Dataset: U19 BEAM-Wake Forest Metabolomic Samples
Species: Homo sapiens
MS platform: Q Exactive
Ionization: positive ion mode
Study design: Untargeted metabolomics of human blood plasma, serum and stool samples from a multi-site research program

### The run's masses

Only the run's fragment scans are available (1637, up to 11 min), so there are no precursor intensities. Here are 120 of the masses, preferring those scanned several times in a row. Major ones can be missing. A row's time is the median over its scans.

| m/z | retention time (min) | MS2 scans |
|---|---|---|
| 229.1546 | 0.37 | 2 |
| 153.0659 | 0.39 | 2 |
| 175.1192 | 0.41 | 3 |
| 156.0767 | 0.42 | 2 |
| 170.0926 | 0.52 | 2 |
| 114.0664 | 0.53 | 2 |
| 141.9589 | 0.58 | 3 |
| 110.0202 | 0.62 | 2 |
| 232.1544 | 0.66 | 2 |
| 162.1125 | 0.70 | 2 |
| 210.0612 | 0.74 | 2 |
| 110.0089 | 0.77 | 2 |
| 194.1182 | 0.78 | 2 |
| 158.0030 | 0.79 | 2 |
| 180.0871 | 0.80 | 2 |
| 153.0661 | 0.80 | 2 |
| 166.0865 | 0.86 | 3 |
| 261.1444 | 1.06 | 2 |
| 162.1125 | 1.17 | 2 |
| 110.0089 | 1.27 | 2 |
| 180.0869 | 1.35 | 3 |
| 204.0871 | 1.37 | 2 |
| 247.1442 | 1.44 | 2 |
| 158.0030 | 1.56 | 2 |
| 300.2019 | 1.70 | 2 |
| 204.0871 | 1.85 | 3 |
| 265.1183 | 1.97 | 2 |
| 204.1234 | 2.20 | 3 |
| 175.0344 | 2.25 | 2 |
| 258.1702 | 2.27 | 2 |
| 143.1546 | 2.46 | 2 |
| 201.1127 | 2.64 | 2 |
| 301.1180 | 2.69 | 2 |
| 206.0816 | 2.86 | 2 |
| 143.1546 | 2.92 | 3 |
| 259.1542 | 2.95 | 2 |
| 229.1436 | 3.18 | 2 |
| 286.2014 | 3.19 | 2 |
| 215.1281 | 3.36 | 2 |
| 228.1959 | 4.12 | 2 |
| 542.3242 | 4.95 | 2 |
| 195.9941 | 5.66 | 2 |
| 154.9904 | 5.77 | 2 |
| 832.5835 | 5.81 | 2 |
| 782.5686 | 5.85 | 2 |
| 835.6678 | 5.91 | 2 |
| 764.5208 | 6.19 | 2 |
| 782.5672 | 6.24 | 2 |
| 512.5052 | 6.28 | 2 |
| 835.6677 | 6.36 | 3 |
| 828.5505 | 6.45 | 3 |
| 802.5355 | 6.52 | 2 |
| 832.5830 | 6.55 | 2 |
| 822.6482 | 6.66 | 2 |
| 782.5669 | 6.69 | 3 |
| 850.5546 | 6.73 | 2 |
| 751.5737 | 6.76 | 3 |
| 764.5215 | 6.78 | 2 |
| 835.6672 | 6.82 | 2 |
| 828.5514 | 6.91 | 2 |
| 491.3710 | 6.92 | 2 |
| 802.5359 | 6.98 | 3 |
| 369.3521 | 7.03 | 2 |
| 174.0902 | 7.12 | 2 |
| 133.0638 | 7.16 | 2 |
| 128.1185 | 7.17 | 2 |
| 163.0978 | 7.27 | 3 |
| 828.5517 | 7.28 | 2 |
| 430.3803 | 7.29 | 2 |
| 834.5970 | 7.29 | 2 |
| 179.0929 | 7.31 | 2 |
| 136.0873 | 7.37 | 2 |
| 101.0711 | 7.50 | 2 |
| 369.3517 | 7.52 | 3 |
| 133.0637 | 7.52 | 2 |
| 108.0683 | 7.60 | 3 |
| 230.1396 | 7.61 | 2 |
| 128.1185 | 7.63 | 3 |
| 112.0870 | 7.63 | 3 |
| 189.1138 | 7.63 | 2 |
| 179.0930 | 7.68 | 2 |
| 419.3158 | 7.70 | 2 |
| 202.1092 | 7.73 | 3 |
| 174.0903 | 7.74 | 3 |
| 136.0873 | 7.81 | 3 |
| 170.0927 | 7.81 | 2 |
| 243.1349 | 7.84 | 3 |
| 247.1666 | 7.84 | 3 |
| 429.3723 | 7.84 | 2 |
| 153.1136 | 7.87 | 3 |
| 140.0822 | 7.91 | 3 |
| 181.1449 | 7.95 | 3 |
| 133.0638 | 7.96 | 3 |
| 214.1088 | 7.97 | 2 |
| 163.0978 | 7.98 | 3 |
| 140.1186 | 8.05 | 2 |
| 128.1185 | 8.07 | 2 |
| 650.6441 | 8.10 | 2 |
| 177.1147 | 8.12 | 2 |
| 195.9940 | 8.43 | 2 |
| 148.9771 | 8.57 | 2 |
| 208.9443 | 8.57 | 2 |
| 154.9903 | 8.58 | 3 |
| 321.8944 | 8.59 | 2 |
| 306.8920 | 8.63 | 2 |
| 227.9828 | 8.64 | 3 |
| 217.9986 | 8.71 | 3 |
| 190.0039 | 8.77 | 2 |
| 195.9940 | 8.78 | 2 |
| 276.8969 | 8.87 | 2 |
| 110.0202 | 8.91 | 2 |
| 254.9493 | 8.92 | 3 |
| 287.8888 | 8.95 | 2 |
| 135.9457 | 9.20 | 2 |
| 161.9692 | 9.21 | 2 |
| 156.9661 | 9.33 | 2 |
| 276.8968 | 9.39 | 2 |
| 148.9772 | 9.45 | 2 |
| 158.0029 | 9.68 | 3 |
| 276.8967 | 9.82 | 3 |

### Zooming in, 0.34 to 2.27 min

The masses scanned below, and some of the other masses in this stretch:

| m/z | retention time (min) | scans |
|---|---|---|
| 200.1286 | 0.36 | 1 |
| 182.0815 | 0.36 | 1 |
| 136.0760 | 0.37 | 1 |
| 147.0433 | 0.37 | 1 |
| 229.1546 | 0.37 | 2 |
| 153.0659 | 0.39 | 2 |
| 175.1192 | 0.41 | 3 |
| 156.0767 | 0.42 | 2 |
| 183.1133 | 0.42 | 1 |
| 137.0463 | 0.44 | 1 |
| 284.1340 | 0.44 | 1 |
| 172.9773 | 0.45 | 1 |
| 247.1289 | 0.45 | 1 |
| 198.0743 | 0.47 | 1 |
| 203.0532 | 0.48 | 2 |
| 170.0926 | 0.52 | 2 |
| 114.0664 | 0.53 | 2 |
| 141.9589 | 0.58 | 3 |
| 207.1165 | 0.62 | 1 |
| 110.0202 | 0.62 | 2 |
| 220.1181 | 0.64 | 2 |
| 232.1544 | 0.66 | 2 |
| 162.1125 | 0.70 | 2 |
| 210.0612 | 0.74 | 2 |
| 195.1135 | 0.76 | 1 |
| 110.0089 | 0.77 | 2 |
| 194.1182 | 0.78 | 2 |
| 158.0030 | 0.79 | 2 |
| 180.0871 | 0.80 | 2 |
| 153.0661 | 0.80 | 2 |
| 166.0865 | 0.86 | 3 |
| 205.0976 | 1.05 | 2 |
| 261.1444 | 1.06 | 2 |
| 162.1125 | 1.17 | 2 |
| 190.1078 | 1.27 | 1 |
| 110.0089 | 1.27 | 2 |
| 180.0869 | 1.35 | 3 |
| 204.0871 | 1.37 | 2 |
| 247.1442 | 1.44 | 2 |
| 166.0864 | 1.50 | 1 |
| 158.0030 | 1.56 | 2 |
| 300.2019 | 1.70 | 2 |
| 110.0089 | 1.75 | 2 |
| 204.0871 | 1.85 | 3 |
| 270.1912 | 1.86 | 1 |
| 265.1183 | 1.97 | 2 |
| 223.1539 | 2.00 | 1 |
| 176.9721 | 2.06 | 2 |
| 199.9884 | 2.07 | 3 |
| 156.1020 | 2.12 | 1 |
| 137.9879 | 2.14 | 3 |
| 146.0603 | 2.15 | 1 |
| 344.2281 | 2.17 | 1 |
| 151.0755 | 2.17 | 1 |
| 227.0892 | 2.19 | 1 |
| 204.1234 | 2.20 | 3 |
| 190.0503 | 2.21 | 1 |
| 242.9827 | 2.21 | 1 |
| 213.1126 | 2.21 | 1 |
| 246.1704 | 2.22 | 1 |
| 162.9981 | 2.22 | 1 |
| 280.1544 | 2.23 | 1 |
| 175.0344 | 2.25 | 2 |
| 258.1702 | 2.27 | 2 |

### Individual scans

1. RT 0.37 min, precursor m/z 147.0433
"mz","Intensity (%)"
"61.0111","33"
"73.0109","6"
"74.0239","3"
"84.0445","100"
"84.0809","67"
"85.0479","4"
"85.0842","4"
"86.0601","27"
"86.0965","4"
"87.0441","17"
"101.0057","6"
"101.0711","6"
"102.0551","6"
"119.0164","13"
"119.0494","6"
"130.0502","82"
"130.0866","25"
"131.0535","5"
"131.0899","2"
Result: Fragments with one fitting formula: 86.0601 C4H8NO+, 84.0809 C5H10N+, 84.0445 C4H6NO+. Formula: undetermined. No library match.

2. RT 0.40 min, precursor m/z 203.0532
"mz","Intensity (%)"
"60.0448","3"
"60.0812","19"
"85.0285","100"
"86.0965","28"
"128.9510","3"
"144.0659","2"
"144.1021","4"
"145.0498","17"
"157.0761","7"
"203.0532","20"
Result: Fragments with one fitting formula: 157.0761 C10H9N2+, 85.0285 C4H5O2+. Formula: undetermined. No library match.

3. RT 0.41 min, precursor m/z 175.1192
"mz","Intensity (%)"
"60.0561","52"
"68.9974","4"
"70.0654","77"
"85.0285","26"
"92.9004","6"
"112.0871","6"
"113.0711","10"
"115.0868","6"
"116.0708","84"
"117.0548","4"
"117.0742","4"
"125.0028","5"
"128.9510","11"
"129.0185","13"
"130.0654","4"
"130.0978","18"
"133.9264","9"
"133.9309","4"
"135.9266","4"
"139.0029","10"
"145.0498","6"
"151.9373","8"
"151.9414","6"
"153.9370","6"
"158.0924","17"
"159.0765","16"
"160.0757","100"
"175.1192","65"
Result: The ion is C6H15N4O2+. Confidence 1.00. Likely class: Carboxylic acids and derivatives.
Peaks: 68.9974 C3HO2+; 70.0654 C4H8N+; 85.0285 C4H5O2+ (C2H10N4 lost); 112.0871 C5H10N3+ (CH5NO2 lost); 113.0711 C5H9N2O+ (CH6N2O lost); 115.0868 C5H11N2O+ (CH4N2O lost); 116.0708 C5H10NO2+ (CH5N3 lost); 130.0978 C5H12N3O+ (CH3NO lost); 158.0924 C6H12N3O2+ (NH3 lost); 175.1192 precursor

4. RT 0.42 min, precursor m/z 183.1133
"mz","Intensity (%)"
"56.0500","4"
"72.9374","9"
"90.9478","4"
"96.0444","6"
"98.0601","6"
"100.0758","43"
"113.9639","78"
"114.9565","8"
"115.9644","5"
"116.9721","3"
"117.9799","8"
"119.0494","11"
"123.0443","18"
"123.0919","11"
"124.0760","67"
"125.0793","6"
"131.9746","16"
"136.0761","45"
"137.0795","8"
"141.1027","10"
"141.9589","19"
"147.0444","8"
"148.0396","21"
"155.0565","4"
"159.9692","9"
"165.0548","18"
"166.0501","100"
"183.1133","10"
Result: The ion is C9H15N2O2+. A better scan would help confirm this. Some main peaks are unassigned, so the spectrum may be mixed.

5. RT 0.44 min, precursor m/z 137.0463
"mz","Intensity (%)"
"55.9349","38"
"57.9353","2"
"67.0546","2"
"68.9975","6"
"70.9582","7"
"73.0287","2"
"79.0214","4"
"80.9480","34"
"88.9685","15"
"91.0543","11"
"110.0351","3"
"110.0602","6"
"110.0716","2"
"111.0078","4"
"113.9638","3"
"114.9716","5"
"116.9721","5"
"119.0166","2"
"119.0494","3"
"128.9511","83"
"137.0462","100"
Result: Ion formula probably C5H5N4O+. A better scan would help confirm this. Some main peaks are unassigned, so the spectrum may be mixed.

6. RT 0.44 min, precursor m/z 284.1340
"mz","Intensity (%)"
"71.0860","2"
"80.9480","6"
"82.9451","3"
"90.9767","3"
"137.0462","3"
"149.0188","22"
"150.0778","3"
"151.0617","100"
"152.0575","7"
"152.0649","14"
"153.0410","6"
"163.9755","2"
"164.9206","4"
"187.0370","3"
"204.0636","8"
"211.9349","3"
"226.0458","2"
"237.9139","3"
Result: Ion formula probably C10H22NO8+. This ion alone may not settle the call.

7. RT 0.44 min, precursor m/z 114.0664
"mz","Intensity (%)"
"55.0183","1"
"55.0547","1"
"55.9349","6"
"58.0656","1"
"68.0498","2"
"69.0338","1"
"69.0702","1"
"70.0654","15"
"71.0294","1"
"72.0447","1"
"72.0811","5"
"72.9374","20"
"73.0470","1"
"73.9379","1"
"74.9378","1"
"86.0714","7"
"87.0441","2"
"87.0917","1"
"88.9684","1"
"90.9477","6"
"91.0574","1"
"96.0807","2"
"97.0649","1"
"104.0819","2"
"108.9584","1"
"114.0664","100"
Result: Ion formula probably C4H8N3O+.

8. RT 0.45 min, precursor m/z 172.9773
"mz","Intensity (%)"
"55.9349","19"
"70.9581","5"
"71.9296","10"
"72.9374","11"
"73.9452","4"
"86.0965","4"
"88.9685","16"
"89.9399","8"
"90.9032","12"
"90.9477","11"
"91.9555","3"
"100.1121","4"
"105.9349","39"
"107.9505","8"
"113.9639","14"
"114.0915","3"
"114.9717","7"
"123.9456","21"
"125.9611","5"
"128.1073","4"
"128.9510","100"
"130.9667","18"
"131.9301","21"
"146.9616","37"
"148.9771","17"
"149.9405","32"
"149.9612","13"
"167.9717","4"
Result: Likely inorganic or metal-containing ion. Confidence 0.80.

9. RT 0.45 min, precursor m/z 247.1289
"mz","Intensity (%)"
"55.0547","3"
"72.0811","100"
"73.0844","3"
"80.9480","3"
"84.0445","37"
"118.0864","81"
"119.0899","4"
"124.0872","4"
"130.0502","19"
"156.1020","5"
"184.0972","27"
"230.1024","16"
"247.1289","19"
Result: [M+H]+ of C10H18N2O5, probably gamma-glutamylvaline, CC(C)C(NC(=O)CCC(N)C(=O)O)C(=O)O. Confidence 0.70. Likely class: Carboxylic acids and derivatives.
Ranked candidates for C10H18N2O5 [M+H]+: 0.70 gamma-glutamylvaline, CC(C)C(NC(=O)CCC(N)C(=O)O)C(=O)O; 0.04 2-amino-5-[[(1S)-1-carboxybutyl]amino]-5-oxopentanoic acid, CCCC(NC(=O)CCC(N)C(=O)O)C(=O)O; 0.26 something else
Peaks: 72.0811 C4H10N+ valine immonium; 84.0445 C4H6NO+; 118.0864 C5H12NO2+ from *NC(C(=O)O)C(C)C; 130.0502 C5H8NO3+ from *C(=O)CCC(N)C(=O)O; 156.1020 C8H14NO2+ (C2H5NO3 lost); 184.0972 C9H14NO3+ (CH5NO2 lost); 230.1024 C10H16NO5+ (NH3 lost); 247.1289 precursor

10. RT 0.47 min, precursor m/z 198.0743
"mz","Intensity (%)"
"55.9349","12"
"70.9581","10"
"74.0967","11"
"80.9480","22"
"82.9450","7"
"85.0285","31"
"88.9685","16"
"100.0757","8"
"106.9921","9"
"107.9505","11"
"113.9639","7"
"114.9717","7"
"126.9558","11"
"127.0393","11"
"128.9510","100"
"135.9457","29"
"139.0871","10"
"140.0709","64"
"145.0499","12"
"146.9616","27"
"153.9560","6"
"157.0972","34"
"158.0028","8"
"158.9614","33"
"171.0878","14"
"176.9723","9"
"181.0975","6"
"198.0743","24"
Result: Fragments with one fitting formula: 145.0499 C6H9O4+, 100.0757 C5H10NO+, 85.0285 C4H5O2+, 74.0967 C4H12N+. Formula: undetermined. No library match.

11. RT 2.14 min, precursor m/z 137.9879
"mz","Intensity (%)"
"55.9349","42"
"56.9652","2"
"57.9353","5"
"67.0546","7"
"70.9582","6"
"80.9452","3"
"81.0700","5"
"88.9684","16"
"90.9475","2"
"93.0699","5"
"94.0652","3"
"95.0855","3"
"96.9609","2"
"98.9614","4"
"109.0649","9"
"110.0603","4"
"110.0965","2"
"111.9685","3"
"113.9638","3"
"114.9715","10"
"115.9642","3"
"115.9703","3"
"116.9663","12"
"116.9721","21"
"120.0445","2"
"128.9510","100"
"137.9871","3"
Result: Likely inorganic or metal-containing ion. Confidence 0.80.

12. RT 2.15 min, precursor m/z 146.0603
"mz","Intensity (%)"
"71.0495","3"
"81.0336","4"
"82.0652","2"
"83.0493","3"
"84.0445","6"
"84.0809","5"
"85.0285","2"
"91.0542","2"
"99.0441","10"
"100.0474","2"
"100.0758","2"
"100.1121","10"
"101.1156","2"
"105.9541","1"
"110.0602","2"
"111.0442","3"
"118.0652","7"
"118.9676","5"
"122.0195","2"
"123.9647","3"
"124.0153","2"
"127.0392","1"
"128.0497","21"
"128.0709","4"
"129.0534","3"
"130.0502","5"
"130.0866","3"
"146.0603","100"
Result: Ion formula probably C9H8NO+.

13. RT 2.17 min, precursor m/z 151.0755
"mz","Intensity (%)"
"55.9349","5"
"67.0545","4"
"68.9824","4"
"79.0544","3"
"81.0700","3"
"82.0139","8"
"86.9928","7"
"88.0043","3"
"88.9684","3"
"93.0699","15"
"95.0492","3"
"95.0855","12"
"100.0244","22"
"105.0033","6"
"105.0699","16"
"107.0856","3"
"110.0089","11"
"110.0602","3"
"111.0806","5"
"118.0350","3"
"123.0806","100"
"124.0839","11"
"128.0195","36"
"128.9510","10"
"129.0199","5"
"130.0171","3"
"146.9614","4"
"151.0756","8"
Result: The ion is C9H11O2+. Confidence 0.96.
Peaks: 67.0545 C5H7+ (C4H4O2 lost); 93.0699 C7H9+ (C2H2O2 lost); 95.0855 C7H11+ (C2O2 lost); 105.0699 C8H9+ (CH2O2 lost); 123.0806 C8H11O+ (CO lost); 151.0756 precursor

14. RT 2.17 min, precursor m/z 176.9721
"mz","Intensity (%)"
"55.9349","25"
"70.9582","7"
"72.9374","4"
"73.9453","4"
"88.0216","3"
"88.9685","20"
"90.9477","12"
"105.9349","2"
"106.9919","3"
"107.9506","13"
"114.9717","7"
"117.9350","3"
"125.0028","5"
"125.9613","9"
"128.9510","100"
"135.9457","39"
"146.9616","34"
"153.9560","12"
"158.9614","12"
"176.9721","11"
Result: Likely inorganic or metal-containing ion. Confidence 0.80.

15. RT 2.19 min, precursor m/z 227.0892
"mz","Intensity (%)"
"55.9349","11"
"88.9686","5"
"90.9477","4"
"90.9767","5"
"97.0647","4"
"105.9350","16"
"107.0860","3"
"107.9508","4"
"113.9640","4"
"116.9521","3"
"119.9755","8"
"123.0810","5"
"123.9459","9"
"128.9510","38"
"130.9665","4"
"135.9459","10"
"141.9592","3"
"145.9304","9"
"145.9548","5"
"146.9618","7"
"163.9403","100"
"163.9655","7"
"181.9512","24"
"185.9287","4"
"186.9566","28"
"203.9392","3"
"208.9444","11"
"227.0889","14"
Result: Likely inorganic or metal-containing ion. Confidence 0.80.

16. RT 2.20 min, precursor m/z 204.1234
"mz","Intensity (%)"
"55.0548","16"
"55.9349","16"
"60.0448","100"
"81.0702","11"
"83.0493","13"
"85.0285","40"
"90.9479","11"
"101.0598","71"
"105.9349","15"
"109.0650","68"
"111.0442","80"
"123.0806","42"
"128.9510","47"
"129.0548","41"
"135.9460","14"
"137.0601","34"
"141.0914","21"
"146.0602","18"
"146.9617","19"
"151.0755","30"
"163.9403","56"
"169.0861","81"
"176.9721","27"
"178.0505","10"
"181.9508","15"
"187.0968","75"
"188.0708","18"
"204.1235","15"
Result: The ion is C9H18NO4+. Confidence 0.98.
Peaks: 55.0548 C4H7+; 81.0702 C6H9+; 83.0493 C5H7O+; 85.0285 C4H5O2+; 101.0598 C5H9O2+; 109.0650 C7H9O+; 111.0442 C6H7O2+; 123.0806 C8H11O+; 129.0548 C6H9O3+ (C3H9NO lost); 137.0601 C8H9O2+; 141.0914 C8H13O2+ (CH5NO2 lost); 151.0755 C9H11O2+ (2 H2O + NH3 lost); 169.0861 C9H13O3+ (H2O + NH3 lost); 187.0968 C9H15O4+ (NH3 lost); 204.1235 precursor

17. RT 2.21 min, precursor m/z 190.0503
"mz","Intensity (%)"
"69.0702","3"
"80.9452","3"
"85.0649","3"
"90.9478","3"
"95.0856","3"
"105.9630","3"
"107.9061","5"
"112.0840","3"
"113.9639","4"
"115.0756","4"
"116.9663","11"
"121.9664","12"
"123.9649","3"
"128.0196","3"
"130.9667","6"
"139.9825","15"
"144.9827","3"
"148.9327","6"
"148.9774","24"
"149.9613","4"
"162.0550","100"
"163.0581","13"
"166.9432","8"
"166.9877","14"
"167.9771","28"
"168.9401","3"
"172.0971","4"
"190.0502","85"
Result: [M+H]+ of C10H7NO3; best candidate, uncertain: Kynurenic acid, O=C(O)c1cc(=O)c2ccccc2[nH]1.

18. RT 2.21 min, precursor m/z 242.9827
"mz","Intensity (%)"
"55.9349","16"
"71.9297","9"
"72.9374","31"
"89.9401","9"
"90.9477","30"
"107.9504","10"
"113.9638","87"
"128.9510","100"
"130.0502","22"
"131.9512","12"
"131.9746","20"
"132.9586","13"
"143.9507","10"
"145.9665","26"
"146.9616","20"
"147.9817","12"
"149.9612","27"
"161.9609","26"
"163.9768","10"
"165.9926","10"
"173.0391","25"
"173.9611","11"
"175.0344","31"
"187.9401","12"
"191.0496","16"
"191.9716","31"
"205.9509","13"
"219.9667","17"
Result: Likely inorganic or metal-containing ion. Confidence 0.65.

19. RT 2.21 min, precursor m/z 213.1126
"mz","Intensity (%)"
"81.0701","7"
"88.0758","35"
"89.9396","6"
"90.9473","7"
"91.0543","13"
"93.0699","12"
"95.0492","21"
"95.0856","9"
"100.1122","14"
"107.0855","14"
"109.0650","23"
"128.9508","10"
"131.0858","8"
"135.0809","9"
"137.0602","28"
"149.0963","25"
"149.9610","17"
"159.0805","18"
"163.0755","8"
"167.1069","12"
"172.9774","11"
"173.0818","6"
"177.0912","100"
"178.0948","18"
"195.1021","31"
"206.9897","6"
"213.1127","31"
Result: The ion is C11H17O4+. Confidence 1.00.
Peaks: 81.0701 C6H9+; 91.0543 C7H7+; 93.0699 C7H9+; 95.0492 C6H7O+; 95.0856 C7H11+; 107.0855 C8H11+; 109.0650 C7H9O+; 131.0858 C10H11+; 135.0809 C9H11O+ (C2H6O3 lost); 137.0602 C8H9O2+ (C3H8O2 lost); 149.0963 C10H13O+ (CH2O2 + H2O lost); 159.0805 C11H11O+ (3 H2O lost); 163.0755 C10H11O2+; 167.1069 C10H15O2+ (CH2O2 lost); 173.0818 C8H13O4+ (C3H4 lost); 177.0912 C11H13O2+ (2 H2O lost); 195.1021 C11H15O3+ (H2O lost); 213.1127 precursor

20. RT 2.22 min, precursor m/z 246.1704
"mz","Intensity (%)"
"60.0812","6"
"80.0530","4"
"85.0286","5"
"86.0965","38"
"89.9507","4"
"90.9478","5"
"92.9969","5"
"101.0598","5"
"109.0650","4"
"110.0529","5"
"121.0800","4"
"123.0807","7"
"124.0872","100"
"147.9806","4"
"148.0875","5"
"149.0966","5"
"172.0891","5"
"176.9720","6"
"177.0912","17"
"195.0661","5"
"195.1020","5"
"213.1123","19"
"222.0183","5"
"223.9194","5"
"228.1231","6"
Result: The ion is C12H24NO4+. A better scan would help confirm this.

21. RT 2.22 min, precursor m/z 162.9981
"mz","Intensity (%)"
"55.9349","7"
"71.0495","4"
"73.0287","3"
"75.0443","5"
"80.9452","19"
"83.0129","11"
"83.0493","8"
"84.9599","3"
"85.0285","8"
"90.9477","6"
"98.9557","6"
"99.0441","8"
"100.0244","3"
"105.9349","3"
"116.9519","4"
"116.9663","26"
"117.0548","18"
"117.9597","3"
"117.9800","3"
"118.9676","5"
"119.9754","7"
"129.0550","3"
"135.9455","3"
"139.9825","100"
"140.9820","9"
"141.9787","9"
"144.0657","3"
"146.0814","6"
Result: Likely inorganic or metal-containing ion. A better scan would help confirm this. Confidence 0.78.

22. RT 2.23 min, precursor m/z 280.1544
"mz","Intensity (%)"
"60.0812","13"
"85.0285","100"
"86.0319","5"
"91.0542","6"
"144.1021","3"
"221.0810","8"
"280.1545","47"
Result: [M]+, C15H22NO4, C[N+](C)(C)CC(CC(=O)O)OC(=O)Cc1ccccc1, Phenylacetyl-carnitine [level 2] No standard was run, so an isomer is possible.
Peaks: 60.0812 C3H10N+ protonated trimethylamine; 85.0285 C4H5O2+ acylcarnitine marker; 91.0542 C7H7+ benzyl/tropylium; 144.1021 C7H14NO2+; 221.0810 C12H13O4+ from *CC(CC(=O)O)OC(=O)Cc1ccccc1; 280.1545 precursor

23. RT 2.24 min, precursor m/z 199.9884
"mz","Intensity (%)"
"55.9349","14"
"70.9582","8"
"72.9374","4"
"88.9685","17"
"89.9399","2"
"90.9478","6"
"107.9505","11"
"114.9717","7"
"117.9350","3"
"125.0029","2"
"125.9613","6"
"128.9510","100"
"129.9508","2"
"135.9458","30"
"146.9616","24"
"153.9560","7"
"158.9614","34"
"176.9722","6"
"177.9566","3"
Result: Likely inorganic or metal-containing ion. Confidence 0.80.

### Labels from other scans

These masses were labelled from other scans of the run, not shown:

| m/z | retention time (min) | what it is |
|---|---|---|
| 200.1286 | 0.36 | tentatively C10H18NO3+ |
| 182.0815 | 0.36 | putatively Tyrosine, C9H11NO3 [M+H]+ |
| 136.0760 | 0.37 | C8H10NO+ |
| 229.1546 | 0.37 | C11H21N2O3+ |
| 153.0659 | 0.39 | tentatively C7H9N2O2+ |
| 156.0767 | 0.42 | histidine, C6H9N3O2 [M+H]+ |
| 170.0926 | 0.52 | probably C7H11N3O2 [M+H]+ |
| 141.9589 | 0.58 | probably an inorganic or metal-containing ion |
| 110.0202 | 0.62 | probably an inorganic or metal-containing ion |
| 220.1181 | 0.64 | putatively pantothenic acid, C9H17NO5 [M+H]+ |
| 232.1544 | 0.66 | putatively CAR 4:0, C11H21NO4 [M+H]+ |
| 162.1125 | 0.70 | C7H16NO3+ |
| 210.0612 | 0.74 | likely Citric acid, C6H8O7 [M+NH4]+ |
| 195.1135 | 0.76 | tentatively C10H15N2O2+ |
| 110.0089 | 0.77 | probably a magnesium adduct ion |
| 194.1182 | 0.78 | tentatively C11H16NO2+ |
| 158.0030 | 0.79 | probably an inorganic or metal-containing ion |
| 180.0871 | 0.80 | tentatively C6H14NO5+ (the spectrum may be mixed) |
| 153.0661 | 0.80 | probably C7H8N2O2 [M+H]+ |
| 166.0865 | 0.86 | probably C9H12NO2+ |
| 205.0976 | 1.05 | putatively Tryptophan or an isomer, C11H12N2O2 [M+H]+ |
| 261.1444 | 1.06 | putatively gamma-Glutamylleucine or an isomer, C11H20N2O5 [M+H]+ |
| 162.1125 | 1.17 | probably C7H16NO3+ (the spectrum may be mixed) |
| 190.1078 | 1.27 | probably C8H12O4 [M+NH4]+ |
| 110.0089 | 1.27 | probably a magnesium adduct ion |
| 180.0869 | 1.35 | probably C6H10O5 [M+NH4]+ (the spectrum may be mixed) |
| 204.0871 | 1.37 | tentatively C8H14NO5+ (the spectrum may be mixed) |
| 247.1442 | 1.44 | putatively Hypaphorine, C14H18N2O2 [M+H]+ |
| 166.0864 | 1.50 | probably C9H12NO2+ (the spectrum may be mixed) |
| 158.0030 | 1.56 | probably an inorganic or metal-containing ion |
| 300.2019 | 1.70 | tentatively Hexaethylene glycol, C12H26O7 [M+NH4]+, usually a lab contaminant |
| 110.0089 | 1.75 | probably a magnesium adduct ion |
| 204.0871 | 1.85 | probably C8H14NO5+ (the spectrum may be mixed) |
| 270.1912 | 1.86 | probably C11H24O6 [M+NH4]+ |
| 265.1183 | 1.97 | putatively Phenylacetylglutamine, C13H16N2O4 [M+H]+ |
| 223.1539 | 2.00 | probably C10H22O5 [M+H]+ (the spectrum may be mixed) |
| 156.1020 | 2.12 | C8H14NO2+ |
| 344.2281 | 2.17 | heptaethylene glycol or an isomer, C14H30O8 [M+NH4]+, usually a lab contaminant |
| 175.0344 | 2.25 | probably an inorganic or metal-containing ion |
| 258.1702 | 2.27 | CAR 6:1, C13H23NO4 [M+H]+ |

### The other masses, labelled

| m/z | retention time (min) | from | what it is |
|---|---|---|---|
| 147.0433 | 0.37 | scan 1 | unassigned |
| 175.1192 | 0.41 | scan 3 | C6H15N4O2+ |
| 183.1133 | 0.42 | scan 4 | probably C9H15N2O2+ (the spectrum may be mixed) |
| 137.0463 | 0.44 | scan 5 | tentatively C5H5N4O+ (the spectrum may be mixed) |
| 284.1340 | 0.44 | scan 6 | tentatively C10H22NO8+ |
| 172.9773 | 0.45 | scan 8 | probably an inorganic or metal-containing ion |
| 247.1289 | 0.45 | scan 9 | likely gamma-glutamylvaline, C10H18N2O5 [M+H]+ |
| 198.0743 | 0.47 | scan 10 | unassigned |
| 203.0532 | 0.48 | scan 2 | unassigned |
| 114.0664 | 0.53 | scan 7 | tentatively C4H8N3O+ |
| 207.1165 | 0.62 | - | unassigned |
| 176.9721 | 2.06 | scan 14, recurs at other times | probably an inorganic or metal-containing ion (perhaps background, or a peak's tail) |
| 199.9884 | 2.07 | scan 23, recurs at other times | probably an inorganic or metal-containing ion (perhaps background, or a peak's tail) |
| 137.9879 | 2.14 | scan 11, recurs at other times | probably an inorganic or metal-containing ion (perhaps background, or a peak's tail) |
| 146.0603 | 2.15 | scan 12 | tentatively C9H8NO+ |
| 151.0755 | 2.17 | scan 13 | C9H11O2+ |
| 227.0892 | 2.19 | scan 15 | probably an inorganic or metal-containing ion |
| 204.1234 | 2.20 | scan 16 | C9H18NO4+ |
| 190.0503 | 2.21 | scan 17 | tentatively Kynurenic acid, C10H7NO3 [M+H]+ |
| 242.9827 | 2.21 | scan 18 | probably an inorganic or metal-containing ion |
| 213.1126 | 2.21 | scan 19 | C11H17O4+ |
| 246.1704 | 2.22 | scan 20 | probably C12H24NO4+ |
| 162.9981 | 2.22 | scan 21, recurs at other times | probably an inorganic or metal-containing ion (perhaps background, or a peak's tail) |
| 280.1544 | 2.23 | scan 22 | putatively Phenylacetyl-carnitine, C15H22NO4 [M]+ |